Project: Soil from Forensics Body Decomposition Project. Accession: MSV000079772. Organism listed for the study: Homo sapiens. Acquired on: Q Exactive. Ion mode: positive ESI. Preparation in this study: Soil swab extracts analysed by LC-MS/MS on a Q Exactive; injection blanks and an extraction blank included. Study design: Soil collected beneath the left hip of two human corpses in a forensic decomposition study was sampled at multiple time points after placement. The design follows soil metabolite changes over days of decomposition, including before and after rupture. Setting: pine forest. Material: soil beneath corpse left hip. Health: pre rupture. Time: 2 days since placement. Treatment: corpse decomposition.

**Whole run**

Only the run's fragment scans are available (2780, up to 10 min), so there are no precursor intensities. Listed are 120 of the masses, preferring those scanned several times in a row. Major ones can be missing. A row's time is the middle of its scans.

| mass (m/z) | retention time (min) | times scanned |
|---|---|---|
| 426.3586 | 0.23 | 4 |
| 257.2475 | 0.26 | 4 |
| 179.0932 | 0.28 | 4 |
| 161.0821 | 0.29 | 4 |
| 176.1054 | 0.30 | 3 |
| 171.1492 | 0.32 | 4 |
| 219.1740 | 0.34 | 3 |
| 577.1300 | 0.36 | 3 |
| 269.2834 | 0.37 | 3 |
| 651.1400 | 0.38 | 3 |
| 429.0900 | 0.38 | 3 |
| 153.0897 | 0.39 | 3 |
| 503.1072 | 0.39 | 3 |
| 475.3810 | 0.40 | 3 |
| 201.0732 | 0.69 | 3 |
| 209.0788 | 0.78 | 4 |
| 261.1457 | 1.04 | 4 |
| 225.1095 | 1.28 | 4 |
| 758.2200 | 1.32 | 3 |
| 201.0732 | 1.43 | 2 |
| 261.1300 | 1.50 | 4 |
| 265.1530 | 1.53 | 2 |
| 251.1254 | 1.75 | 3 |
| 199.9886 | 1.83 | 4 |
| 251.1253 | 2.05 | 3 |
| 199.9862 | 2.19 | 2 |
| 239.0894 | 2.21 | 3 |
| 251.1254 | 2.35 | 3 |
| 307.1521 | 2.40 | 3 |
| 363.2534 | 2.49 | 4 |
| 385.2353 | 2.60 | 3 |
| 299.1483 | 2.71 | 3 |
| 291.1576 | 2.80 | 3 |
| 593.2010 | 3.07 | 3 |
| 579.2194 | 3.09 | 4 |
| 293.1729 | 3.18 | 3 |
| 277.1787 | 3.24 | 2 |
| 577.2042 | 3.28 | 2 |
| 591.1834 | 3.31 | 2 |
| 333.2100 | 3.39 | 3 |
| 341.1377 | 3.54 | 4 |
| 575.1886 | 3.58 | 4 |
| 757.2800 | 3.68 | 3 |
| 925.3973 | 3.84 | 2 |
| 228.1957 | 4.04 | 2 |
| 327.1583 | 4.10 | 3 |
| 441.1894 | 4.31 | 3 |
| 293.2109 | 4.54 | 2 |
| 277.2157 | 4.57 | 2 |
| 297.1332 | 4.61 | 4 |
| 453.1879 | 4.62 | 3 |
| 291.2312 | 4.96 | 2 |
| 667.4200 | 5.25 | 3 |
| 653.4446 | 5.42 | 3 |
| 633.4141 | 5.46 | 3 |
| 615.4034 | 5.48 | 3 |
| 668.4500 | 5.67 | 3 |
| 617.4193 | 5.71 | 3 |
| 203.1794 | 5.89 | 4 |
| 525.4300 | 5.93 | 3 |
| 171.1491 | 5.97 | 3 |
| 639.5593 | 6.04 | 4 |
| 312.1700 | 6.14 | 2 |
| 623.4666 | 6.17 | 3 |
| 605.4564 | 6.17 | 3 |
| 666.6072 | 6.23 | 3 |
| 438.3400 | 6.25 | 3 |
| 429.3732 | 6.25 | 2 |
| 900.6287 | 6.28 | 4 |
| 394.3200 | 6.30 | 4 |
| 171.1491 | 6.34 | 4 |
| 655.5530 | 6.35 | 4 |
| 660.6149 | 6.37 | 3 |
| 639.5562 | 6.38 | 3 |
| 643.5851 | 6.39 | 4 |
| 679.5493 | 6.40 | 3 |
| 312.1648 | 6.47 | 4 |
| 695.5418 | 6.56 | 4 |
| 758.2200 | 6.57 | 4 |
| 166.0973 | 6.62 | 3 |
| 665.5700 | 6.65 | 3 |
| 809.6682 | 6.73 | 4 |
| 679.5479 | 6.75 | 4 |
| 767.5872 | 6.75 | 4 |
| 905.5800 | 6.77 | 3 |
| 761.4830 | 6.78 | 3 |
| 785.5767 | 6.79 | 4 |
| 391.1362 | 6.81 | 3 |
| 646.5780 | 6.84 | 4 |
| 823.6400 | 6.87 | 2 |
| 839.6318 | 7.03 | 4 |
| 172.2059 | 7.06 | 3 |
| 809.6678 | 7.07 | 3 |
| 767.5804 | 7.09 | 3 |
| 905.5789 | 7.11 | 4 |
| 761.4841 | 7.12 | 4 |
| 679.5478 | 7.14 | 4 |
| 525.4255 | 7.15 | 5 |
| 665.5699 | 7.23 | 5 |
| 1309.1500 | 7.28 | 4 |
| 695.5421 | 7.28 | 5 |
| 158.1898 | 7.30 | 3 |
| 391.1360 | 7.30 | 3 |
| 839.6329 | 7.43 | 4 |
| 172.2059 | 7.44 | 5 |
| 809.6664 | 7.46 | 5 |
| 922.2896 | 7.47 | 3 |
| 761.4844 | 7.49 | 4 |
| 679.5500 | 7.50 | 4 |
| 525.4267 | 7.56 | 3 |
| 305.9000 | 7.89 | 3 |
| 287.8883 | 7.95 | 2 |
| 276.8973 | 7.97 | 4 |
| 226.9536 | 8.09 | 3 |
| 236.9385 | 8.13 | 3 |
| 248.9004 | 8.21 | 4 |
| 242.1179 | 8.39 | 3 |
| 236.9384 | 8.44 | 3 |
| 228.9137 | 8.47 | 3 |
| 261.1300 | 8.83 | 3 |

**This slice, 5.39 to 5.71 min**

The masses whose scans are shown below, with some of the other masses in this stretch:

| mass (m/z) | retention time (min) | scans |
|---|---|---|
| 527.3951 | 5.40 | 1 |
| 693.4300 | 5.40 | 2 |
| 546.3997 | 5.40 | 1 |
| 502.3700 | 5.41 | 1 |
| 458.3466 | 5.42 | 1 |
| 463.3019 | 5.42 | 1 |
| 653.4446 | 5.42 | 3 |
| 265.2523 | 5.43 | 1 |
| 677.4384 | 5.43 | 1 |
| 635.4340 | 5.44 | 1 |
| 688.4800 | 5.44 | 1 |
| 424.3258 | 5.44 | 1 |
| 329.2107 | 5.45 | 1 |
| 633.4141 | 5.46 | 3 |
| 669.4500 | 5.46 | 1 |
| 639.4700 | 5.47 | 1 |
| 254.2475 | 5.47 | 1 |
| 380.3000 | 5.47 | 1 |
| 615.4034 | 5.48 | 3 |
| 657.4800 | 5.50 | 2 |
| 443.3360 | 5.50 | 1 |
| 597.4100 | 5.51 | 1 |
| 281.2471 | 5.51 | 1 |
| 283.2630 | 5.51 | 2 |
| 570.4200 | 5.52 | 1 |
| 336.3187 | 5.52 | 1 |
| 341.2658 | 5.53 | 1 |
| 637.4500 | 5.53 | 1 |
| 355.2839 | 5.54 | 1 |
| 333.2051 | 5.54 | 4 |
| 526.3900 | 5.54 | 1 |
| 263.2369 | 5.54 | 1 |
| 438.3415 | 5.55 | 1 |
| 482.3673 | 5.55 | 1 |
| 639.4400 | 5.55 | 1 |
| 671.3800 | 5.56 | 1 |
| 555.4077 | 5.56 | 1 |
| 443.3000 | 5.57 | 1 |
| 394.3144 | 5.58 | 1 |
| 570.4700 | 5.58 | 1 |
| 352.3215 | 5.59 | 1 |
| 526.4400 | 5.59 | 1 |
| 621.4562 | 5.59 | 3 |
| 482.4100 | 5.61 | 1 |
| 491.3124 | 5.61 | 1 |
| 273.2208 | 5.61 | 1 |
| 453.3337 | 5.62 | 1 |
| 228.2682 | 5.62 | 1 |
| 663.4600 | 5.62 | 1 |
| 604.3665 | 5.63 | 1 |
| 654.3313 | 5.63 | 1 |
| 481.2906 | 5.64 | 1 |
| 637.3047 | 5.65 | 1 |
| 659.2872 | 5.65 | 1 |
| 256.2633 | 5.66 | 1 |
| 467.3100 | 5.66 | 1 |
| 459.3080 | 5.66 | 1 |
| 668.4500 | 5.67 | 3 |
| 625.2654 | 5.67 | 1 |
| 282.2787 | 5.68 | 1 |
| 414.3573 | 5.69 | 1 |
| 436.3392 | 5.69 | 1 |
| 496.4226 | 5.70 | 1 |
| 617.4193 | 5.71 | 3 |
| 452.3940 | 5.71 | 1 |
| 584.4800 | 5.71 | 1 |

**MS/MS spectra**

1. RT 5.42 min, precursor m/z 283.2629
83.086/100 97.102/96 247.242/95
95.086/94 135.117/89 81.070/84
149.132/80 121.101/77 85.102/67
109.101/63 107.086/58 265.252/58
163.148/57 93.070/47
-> The ion is C18H35O2+.
Fragment ions: 265.252 C18H33O+ (loss of H2O); 247.242 C18H31+ (loss of 2 H2O); 149.132 C11H17+; 135.117 C10H15+; 121.101 C9H13+; 109.101 C8H13+; 107.086 C8H11+; 97.102 C7H13+; 95.086 C7H11+; 93.070 C7H9+; 85.102 C6H13+; 83.086 C6H11+; 81.070 C6H9+

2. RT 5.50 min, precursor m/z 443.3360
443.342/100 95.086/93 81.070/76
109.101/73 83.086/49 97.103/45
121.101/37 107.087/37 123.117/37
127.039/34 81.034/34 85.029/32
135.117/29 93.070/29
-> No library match. Formula candidates: C25H47O6+ 0.63. Top candidate: [M+H]+ of C25H46O6. If C25H47O6+: assigned product ions: 135.117 C10H15+, 127.039 C6H7O3+, 123.117 C9H15+, 121.101 C9H13+, 109.101 C8H13+, 95.086 C7H11+, 93.070 C7H9+, 85.029 C4H5O2+, 83.086 C6H11+, 81.070 C6H9+, 81.034 C5H5O+.

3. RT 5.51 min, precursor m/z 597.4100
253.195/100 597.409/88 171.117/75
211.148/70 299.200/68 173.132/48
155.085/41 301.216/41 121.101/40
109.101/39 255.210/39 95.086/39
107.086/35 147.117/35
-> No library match. Formula candidates: C32H57N2O8+ 0.60. If C32H57N2O8+: assigned product ions: 301.216 C20H29O2+, 299.200 C20H27O2+, 255.210 C19H27+, 253.195 C19H25+, 211.148 C16H19+, 173.132 C13H17+, 171.117 C13H15+, 155.085 C12H11+, 147.117 C11H15+, 121.101 C9H13+, 109.101 C8H13+, 107.086 C8H11+, 95.086 C7H11+.

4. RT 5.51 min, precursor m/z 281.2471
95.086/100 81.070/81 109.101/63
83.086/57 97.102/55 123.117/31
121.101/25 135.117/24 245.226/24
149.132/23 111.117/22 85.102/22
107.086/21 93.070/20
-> The ion is C18H33O2+. Likely class: Fatty Acyls.
Fragment ions: 245.226 C18H29+ (loss of 2 H2O); 149.132 C11H17+; 135.117 C10H15+; 123.117 C9H15+; 121.101 C9H13+; 111.117 C8H15+; 109.101 C8H13+; 107.086 C8H11+; 97.102 C7H13+; 95.086 C7H11+; 93.070 C7H9+; 85.102 C6H13+; 83.086 C6H11+; 81.070 C6H9+

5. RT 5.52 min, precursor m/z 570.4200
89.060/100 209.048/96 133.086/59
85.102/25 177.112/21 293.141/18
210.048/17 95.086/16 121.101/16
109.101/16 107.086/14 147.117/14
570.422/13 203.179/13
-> Best ion formula, uncertain: C28H60NO10+.
Fragment ions: 570.422 C28H60NO10+ (precursor); 203.179 C15H23+; 177.112 C8H17O4+; 147.117 C11H15+; 133.086 C6H13O3+; 121.101 C9H13+; 109.101 C8H13+; 107.086 C8H11+; 95.086 C7H11+; 89.060 C4H9O2+; 85.102 C6H13+

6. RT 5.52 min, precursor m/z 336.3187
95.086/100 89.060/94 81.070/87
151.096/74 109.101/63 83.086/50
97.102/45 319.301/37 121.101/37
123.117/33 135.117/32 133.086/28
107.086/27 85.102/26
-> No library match. No confident formula. Fragments with one fitting formula: 135.117 C10H15+, 123.117 C9H15+, 121.101 C9H13+, 109.101 C8H13+, 107.086 C8H11+, 97.102 C7H13+, 95.086 C7H11+, 89.060 C4H9O2+, 85.102 C6H13+, 83.086 C6H11+, 81.070 C6H9+.

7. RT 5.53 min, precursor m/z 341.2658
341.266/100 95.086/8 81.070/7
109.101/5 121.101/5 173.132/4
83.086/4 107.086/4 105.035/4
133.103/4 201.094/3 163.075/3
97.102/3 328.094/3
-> Best ion formula, uncertain: C18H38NaO4+. Another ion of the same compound would help confirm this.

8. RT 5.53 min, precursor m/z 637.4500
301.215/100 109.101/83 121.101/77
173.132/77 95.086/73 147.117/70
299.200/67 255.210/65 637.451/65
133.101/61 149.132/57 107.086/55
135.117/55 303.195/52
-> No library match. No confident formula. Fragments with one fitting formula: 173.132 C13H17+, 149.132 C11H17+, 147.117 C11H15+, 135.117 C10H15+, 133.101 C10H13+, 121.101 C9H13+, 109.101 C8H13+, 107.086 C8H11+, 95.086 C7H11+.

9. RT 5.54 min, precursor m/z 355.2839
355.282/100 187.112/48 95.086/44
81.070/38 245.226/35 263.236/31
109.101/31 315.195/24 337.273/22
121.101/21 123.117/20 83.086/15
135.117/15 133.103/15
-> Best formula C21H38O4 as [M+H]+; not identified further.
Fragment ions: 355.282 C21H39O4+ (precursor); 337.273 C21H37O3+ (loss of H2O); 263.236 C18H31O+ (loss of C3H8O3); 245.226 C18H29+; 187.112 C13H15O+; 135.117 C10H15+; 123.117 C9H15+; 121.101 C9H13+; 109.101 C8H13+; 95.086 C7H11+; 83.086 C6H11+; 81.070 C6H9+

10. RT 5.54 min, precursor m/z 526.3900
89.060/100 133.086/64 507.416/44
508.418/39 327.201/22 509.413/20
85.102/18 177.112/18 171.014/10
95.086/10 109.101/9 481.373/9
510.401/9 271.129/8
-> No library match. No confident formula. Fragments with one fitting formula: 109.101 C8H13+, 95.086 C7H11+, 89.060 C4H9O2+, 85.102 C6H13+.

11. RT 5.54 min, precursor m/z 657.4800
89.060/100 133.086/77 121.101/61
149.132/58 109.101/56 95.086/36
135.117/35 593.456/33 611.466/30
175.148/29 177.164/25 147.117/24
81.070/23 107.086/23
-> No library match. No confident formula. Fragments with one fitting formula: 149.132 C11H17+, 147.117 C11H15+, 135.117 C10H15+, 121.101 C9H13+, 109.101 C8H13+, 107.086 C8H11+, 95.086 C7H11+, 89.060 C4H9O2+, 81.070 C6H9+.

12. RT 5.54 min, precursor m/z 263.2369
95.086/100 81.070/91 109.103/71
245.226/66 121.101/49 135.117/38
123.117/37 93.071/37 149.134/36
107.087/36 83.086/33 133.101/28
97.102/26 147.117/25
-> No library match. No confident formula. Losses from the precursor: H2O to 245.226. Fragments with one fitting formula: 147.117 C11H15+, 135.117 C10H15+, 133.101 C10H13+, 123.117 C9H15+, 121.101 C9H13+, 97.102 C7H13+, 95.086 C7H11+, 83.086 C6H11+, 81.070 C6H9+.

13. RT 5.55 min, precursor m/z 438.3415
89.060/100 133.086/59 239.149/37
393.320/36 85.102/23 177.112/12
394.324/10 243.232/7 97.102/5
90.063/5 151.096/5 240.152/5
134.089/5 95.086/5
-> Best ion formula, uncertain: C22H48NO7+. This spectrum alone may not be enough to confirm it.
Chance of each structure for C22H44O7 [M+NH4]+: CCCCCCCCCCCC(=O)OCCOCCOCCOCCOCCO (21%); none of these (79%)
Fragment ions: 393.320 C21H45O6+ (loss of CH3NO); 243.232 C15H31O2+; 239.149 C10H23O6+; 177.112 C8H17O4+; 151.096 C6H15O4+; 133.086 C6H13O3+; 97.102 C7H13+; 95.086 C7H11+; 89.060 C4H9O2+; 85.102 C6H13+

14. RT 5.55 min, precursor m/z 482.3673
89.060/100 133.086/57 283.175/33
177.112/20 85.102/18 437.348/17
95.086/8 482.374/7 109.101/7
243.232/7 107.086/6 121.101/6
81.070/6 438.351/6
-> Likely formula C24H48O8 ([M+NH4]+, ion C24H52NO8+). Likely class: Carboxylic acids and derivatives.
Fragment ions: 482.374 C24H52NO8+ (precursor); 437.348 C23H49O7+ (loss of CH3NO); 283.175 C12H27O7+; 243.232 C15H31O2+; 177.112 C8H17O4+; 133.086 C6H13O3+; 121.101 C9H13+; 109.101 C8H13+; 107.086 C8H11+; 95.086 C7H11+; 89.060 C4H9O2+; 85.102 C6H13+; 81.070 C6H9+

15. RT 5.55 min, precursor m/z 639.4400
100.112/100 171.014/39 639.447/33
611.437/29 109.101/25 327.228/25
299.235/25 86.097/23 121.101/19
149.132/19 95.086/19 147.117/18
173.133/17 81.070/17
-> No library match. No confident formula. Fragments with one fitting formula: 173.133 C13H17+, 149.132 C11H17+, 147.117 C11H15+, 121.101 C9H13+, 109.101 C8H13+, 100.112 C6H14N+, 95.086 C7H11+, 86.097 C5H12N+, 81.070 C6H9+.

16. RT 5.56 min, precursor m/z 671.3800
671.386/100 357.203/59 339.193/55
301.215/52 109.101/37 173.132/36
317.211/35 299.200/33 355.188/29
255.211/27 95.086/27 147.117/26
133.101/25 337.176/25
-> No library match. No confident formula. Fragments with one fitting formula: 173.132 C13H17+, 147.117 C11H15+, 133.101 C10H13+, 109.101 C8H13+, 95.086 C7H11+.

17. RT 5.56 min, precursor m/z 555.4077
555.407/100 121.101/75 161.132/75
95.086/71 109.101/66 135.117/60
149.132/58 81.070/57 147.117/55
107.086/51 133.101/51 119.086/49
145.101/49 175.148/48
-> The ion is C35H55O5+.
Fragment ions: 555.407 C35H55O5+ (precursor); 175.148 C13H19+; 161.132 C12H17+; 149.132 C11H17+; 147.117 C11H15+; 145.101 C11H13+; 135.117 C10H15+; 133.101 C10H13+; 121.101 C9H13+; 119.086 C9H11+; 109.101 C8H13+; 107.086 C8H11+; 95.086 C7H11+; 81.070 C6H9+

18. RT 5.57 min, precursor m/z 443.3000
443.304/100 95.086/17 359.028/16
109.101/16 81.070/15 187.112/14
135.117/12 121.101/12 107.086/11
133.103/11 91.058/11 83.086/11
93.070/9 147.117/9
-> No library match. No confident formula. Fragments with one fitting formula: 147.117 C11H15+, 135.117 C10H15+, 121.101 C9H13+, 109.101 C8H13+, 107.086 C8H11+, 95.086 C7H11+, 93.070 C7H9+, 83.086 C6H11+, 81.070 C6H9+.

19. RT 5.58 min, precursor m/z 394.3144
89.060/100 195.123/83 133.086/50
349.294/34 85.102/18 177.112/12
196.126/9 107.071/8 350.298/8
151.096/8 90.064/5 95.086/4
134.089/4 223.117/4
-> Likely formula C20H40O6 ([M+NH4]+, ion C20H44NO6+). Likely class: Carboxylic acids and derivatives.
Chance of each structure for C20H40O6 [M+NH4]+: CCCCCCCCCCCOCCOCCOCCOCCOC=O (in silico) (11%); CCCCCCCCC=COCCOCCOCCOCCOCCO (in silico) (3%); none of these (86%)
Fragment ions: 349.294 C19H41O5+ (loss of CH3NO); 195.123 C8H19O5+; 177.112 C8H17O4+; 151.096 C6H15O4+; 133.086 C6H13O3+; 107.071 C4H11O3+; 95.086 C7H11+; 89.060 C4H9O2+; 85.102 C6H13+

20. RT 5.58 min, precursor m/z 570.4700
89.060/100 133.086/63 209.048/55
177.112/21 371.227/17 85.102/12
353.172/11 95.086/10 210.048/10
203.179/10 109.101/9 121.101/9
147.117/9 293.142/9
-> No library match. No confident formula. Fragments with one fitting formula: 147.117 C11H15+, 121.101 C9H13+, 109.101 C8H13+, 95.086 C7H11+, 89.060 C4H9O2+, 85.102 C6H13+.

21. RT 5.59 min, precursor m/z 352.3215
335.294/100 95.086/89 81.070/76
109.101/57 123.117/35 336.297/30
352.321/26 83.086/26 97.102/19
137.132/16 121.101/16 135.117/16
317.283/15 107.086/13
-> A weak lead: FA 22:3, C22H38O2, [M+NH4]+.
Fragment ions: 352.321 C22H42NO2+ (precursor); 335.294 C22H39O2+ (loss of NH3); 317.283 C22H37O+ (loss of H2O + NH3); 137.132 C10H17+; 135.117 C10H15+; 123.117 C9H15+; 121.101 C9H13+; 109.101 C8H13+; 107.086 C8H11+; 97.102 C7H13+; 95.086 C7H11+; 83.086 C6H11+; 81.070 C6H9+

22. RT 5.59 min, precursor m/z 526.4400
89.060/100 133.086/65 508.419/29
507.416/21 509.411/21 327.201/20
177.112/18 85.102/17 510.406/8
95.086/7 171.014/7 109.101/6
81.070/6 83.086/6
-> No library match. No confident formula. Fragments with one fitting formula: 133.086 C6H13O3+, 109.101 C8H13+, 95.086 C7H11+, 89.060 C4H9O2+, 85.102 C6H13+, 83.086 C6H11+, 81.070 C6H9+.

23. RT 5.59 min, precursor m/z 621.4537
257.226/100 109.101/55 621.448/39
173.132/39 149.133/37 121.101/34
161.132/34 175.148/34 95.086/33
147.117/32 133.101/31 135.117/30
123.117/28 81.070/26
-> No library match. Formula candidates: C33H65O10+ 0.32; C40H61O5+ 0.18. Fragments with one fitting formula: 173.132 C13H17+, 161.132 C12H17+, 149.133 C11H17+, 147.117 C11H15+, 135.117 C10H15+, 133.101 C10H13+, 123.117 C9H15+, 121.101 C9H13+, 109.101 C8H13+, 95.086 C7H11+, 81.070 C6H9+.

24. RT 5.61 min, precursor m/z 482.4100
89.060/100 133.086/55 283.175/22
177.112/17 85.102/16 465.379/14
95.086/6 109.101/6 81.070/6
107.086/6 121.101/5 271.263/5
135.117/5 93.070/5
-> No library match. No confident formula. Fragments with one fitting formula: 133.086 C6H13O3+, 121.101 C9H13+, 109.101 C8H13+, 107.086 C8H11+, 95.086 C7H11+, 89.060 C4H9O2+, 85.102 C6H13+, 81.070 C6H9+.

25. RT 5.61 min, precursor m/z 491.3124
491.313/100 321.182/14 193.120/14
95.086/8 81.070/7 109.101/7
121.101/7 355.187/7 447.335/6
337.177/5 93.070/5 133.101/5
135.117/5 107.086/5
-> Best ion formula, uncertain: C30H44NaO4+. This scan alone may not settle the call.
Fragment ions: 491.313 C30H44NaO4+ (precursor); 355.187 C20H28NaO4+; 337.177 C20H26NaO3+; 321.182 C20H26NaO2+; 193.120 C10H18NaO2+; 135.117 C10H15+; 133.101 C10H13+; 121.101 C9H13+; 109.101 C8H13+; 107.086 C8H11+; 95.086 C7H11+; 93.070 C7H9+; 81.070 C6H9+

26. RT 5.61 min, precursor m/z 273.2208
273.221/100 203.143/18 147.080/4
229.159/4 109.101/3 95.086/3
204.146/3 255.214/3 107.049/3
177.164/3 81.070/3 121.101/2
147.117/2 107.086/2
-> Likely formula C19H28O ([M+H]+, ion C19H29O+).
Fragment ions: 273.221 C19H29O+ (precursor); 229.159 C16H21O+ (loss of C3H8); 203.143 C14H19O+ (loss of C5H10); 177.164 C13H21+ (loss of C6H8O); 147.117 C11H15+; 147.080 C10H11O+; 121.101 C9H13+; 109.101 C8H13+; 107.086 C8H11+; 107.049 C7H7O+; 95.086 C7H11+; 81.070 C6H9+

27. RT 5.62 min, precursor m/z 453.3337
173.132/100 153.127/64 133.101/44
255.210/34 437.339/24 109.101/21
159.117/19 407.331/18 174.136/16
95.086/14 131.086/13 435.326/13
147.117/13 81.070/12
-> Likely formula C30H44O3 ([M+H]+, ion C30H45O3+).
Fragment ions: 435.326 C30H43O2+ (loss of H2O); 407.331 C29H43O+ (loss of CH2O2); 255.210 C19H27+; 173.132 C13H17+; 159.117 C12H15+; 153.127 C10H17O+; 147.117 C11H15+; 133.101 C10H13+; 131.086 C10H11+; 109.101 C8H13+; 95.086 C7H11+; 81.070 C6H9+

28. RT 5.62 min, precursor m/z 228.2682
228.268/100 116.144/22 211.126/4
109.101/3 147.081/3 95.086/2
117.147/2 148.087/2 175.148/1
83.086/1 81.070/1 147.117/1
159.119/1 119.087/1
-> The ion is C15H34N+. Likely class: Organonitrogen compounds. This scan alone may not settle the call.
Fragment ions: 228.268 C15H34N+ (precursor); 116.144 C7H18N+; 83.086 C6H11+

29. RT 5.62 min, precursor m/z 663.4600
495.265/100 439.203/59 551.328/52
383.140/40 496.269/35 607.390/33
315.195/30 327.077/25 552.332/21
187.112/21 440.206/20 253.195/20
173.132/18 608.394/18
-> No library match. No confident formula. Fragments with one fitting formula: 173.132 C13H17+.

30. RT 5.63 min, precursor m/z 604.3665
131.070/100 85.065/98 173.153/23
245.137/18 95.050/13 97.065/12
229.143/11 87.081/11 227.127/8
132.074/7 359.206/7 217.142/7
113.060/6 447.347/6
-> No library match. Formula candidates: C28H55NNaO11+ 0.09; C34H54NO6S+ 0.08. Fragments with one fitting formula: 113.060 C6H9O2+, 97.065 C6H9O+, 95.050 C6H7O+, 87.081 C5H11O+, 85.065 C5H9O+.

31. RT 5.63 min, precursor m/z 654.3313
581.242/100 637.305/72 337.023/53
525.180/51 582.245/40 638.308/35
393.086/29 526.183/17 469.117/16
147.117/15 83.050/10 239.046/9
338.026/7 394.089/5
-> Tentatively CC(C)(C)c1ccc(OP2(=O)OCC3(CO2)COP(=O)(Oc2ccc(C(C)(C)C)cc2C(C)(C)C)OC3)c(C(C)(C)C)c1 (C33H50O8P2, [M+NH4]+).
Chance of each structure for C33H50O8P2 [M+NH4]+: CC(C)(C)c1ccc(OP2(=O)OCC3(CO2)COP(=O)(Oc2ccc(C(C)(C)C)cc2C(C)(C)C)OC3)c(C(C)(C)C)c1 (63%); none of these (37%)
Fragment ions: 637.305 C33H51O8P2+ (loss of NH3); 581.242 C29H43O8P2+ (loss of C4H11N); 525.180 C25H35O8P2+; 469.117 C21H27O8P2+; 393.086 C15H23O8P2+; 337.023 C11H15O8P2+; 239.046 C11H12O4P+; 147.117 C11H15+; 83.050 C5H7O+

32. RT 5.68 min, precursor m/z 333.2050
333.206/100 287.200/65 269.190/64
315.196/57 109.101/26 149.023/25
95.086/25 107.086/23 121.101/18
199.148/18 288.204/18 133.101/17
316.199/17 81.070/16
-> The ion is C20H29O4+.
Fragment ions: 333.206 C20H29O4+ (precursor); 315.196 C20H27O3+ (loss of H2O); 287.200 C19H27O2+ (loss of CH2O2); 269.190 C19H25O+ (loss of CH2O2 + H2O); 199.148 C15H19+; 149.023 C8H5O3+; 133.101 C10H13+; 121.101 C9H13+; 109.101 C8H13+; 107.086 C8H11+; 95.086 C7H11+; 81.070 C6H9+

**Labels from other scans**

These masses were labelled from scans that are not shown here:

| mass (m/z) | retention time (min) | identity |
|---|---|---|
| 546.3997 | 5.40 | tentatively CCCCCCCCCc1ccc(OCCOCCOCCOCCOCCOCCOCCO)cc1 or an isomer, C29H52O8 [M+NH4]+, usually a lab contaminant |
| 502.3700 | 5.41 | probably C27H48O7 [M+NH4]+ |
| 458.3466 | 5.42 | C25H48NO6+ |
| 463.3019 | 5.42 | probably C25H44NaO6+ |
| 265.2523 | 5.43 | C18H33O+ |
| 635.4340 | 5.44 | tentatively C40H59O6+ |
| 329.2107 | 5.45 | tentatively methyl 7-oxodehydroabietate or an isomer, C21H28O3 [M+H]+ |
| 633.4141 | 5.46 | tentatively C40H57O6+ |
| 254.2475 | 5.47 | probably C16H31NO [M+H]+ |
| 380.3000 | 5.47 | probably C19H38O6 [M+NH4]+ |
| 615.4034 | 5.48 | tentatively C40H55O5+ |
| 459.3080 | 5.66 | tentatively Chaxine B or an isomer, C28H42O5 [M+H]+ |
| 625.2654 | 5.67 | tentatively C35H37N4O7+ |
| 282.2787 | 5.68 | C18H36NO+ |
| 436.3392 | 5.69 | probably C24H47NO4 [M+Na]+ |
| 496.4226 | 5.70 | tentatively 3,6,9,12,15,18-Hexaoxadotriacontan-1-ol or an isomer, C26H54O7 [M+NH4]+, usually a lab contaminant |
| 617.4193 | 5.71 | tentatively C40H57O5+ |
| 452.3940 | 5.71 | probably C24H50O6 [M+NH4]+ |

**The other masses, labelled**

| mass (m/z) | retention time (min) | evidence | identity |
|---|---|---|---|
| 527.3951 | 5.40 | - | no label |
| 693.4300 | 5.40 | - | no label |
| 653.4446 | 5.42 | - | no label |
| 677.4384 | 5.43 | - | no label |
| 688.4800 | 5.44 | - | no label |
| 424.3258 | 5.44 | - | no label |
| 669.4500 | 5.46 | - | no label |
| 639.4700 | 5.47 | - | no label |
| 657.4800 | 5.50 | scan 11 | no label |
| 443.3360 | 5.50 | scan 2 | no label |
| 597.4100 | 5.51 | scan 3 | no label |
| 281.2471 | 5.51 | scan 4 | C18H33O2+ |
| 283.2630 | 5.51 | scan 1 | C18H35O2+ |
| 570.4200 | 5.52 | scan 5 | tentatively C28H60NO10+ |
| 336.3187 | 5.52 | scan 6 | no label |
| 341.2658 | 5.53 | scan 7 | tentatively C18H38NaO4+ |
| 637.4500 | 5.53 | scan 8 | no label |
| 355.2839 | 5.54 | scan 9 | probably C21H38O4 [M+H]+ |
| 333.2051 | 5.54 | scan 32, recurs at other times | C20H29O4+ (perhaps background, or a peak's tail) |
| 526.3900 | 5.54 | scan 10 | no label |
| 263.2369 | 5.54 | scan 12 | no label |
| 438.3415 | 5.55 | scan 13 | tentatively C22H48NO7+ |
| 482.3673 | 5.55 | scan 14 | probably C24H48O8 [M+NH4]+ |
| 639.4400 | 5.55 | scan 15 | no label |
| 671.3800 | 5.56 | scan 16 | no label |
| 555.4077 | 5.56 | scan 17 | C35H55O5+ |
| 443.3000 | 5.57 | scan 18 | no label |
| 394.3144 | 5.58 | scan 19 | probably C20H40O6 [M+NH4]+ |
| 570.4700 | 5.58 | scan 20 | no label |
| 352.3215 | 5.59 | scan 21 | tentatively FA 22:3, C22H38O2 [M+NH4]+ |
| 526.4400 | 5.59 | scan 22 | no label |
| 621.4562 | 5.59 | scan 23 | no label |
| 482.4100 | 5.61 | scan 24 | no label |
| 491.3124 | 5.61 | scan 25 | tentatively C30H44NaO4+ |
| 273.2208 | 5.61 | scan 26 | probably C19H28O [M+H]+ |
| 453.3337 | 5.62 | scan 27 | probably C30H44O3 [M+H]+ |
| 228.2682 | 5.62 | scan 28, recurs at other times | probably C15H34N+ (perhaps background, or a peak's tail) |
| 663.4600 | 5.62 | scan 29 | no label |
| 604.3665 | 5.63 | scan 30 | no label |
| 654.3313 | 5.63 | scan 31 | tentatively CC(C)(C)c1ccc(OP2(=O)OCC3(CO2)COP(=O)(Oc2ccc(C(C)(C)C)cc2C(C)(C)C)OC3)c(C(C)(C)C)c1, C33H50O8P2 [M+NH4]+, usually a lab contaminant |
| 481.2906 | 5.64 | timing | probably [M+Na]+ of the molecule that gives 459.3080 (tentatively Chaxine B or an isomer) |
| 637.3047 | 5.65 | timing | probably [M+H]+ of the molecule that gives 654.3313 (C33H50O8P2), usually a lab contaminant |
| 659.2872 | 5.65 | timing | probably [M+Na]+ of the molecule that gives 654.3313 (C33H50O8P2), usually a lab contaminant |
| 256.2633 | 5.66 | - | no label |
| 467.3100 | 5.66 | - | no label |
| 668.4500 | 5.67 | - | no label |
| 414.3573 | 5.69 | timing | probably [M+H]+ of the molecule that gives 436.3392 (C24H47NO4) |
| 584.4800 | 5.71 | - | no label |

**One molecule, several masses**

- At 5.63 min, 3 masses probably come from one molecule, tentatively CC(C)(C)c1ccc(OP2(=O)OCC3(CO2)COP(=O)(Oc2ccc(C(C)(C)C)cc2C(C)(C)C)OC3)c(C(C)(C)C)c1 (C33H50O8P2), usually a lab contaminant: 654.3313 [M+NH4]+, 637.3047 [M+H]+ and 659.2872 [M+Na]+.
- At 5.66 min, 2 masses probably come from one molecule, tentatively Chaxine B or an isomer (C28H42O5): 459.3080 [M+H]+ and 481.2906 [M+Na]+.
- At 5.69 min, 2 masses probably come from one molecule, C24H47NO4: 436.3392 [M+Na]+ and 414.3573 [M+H]+.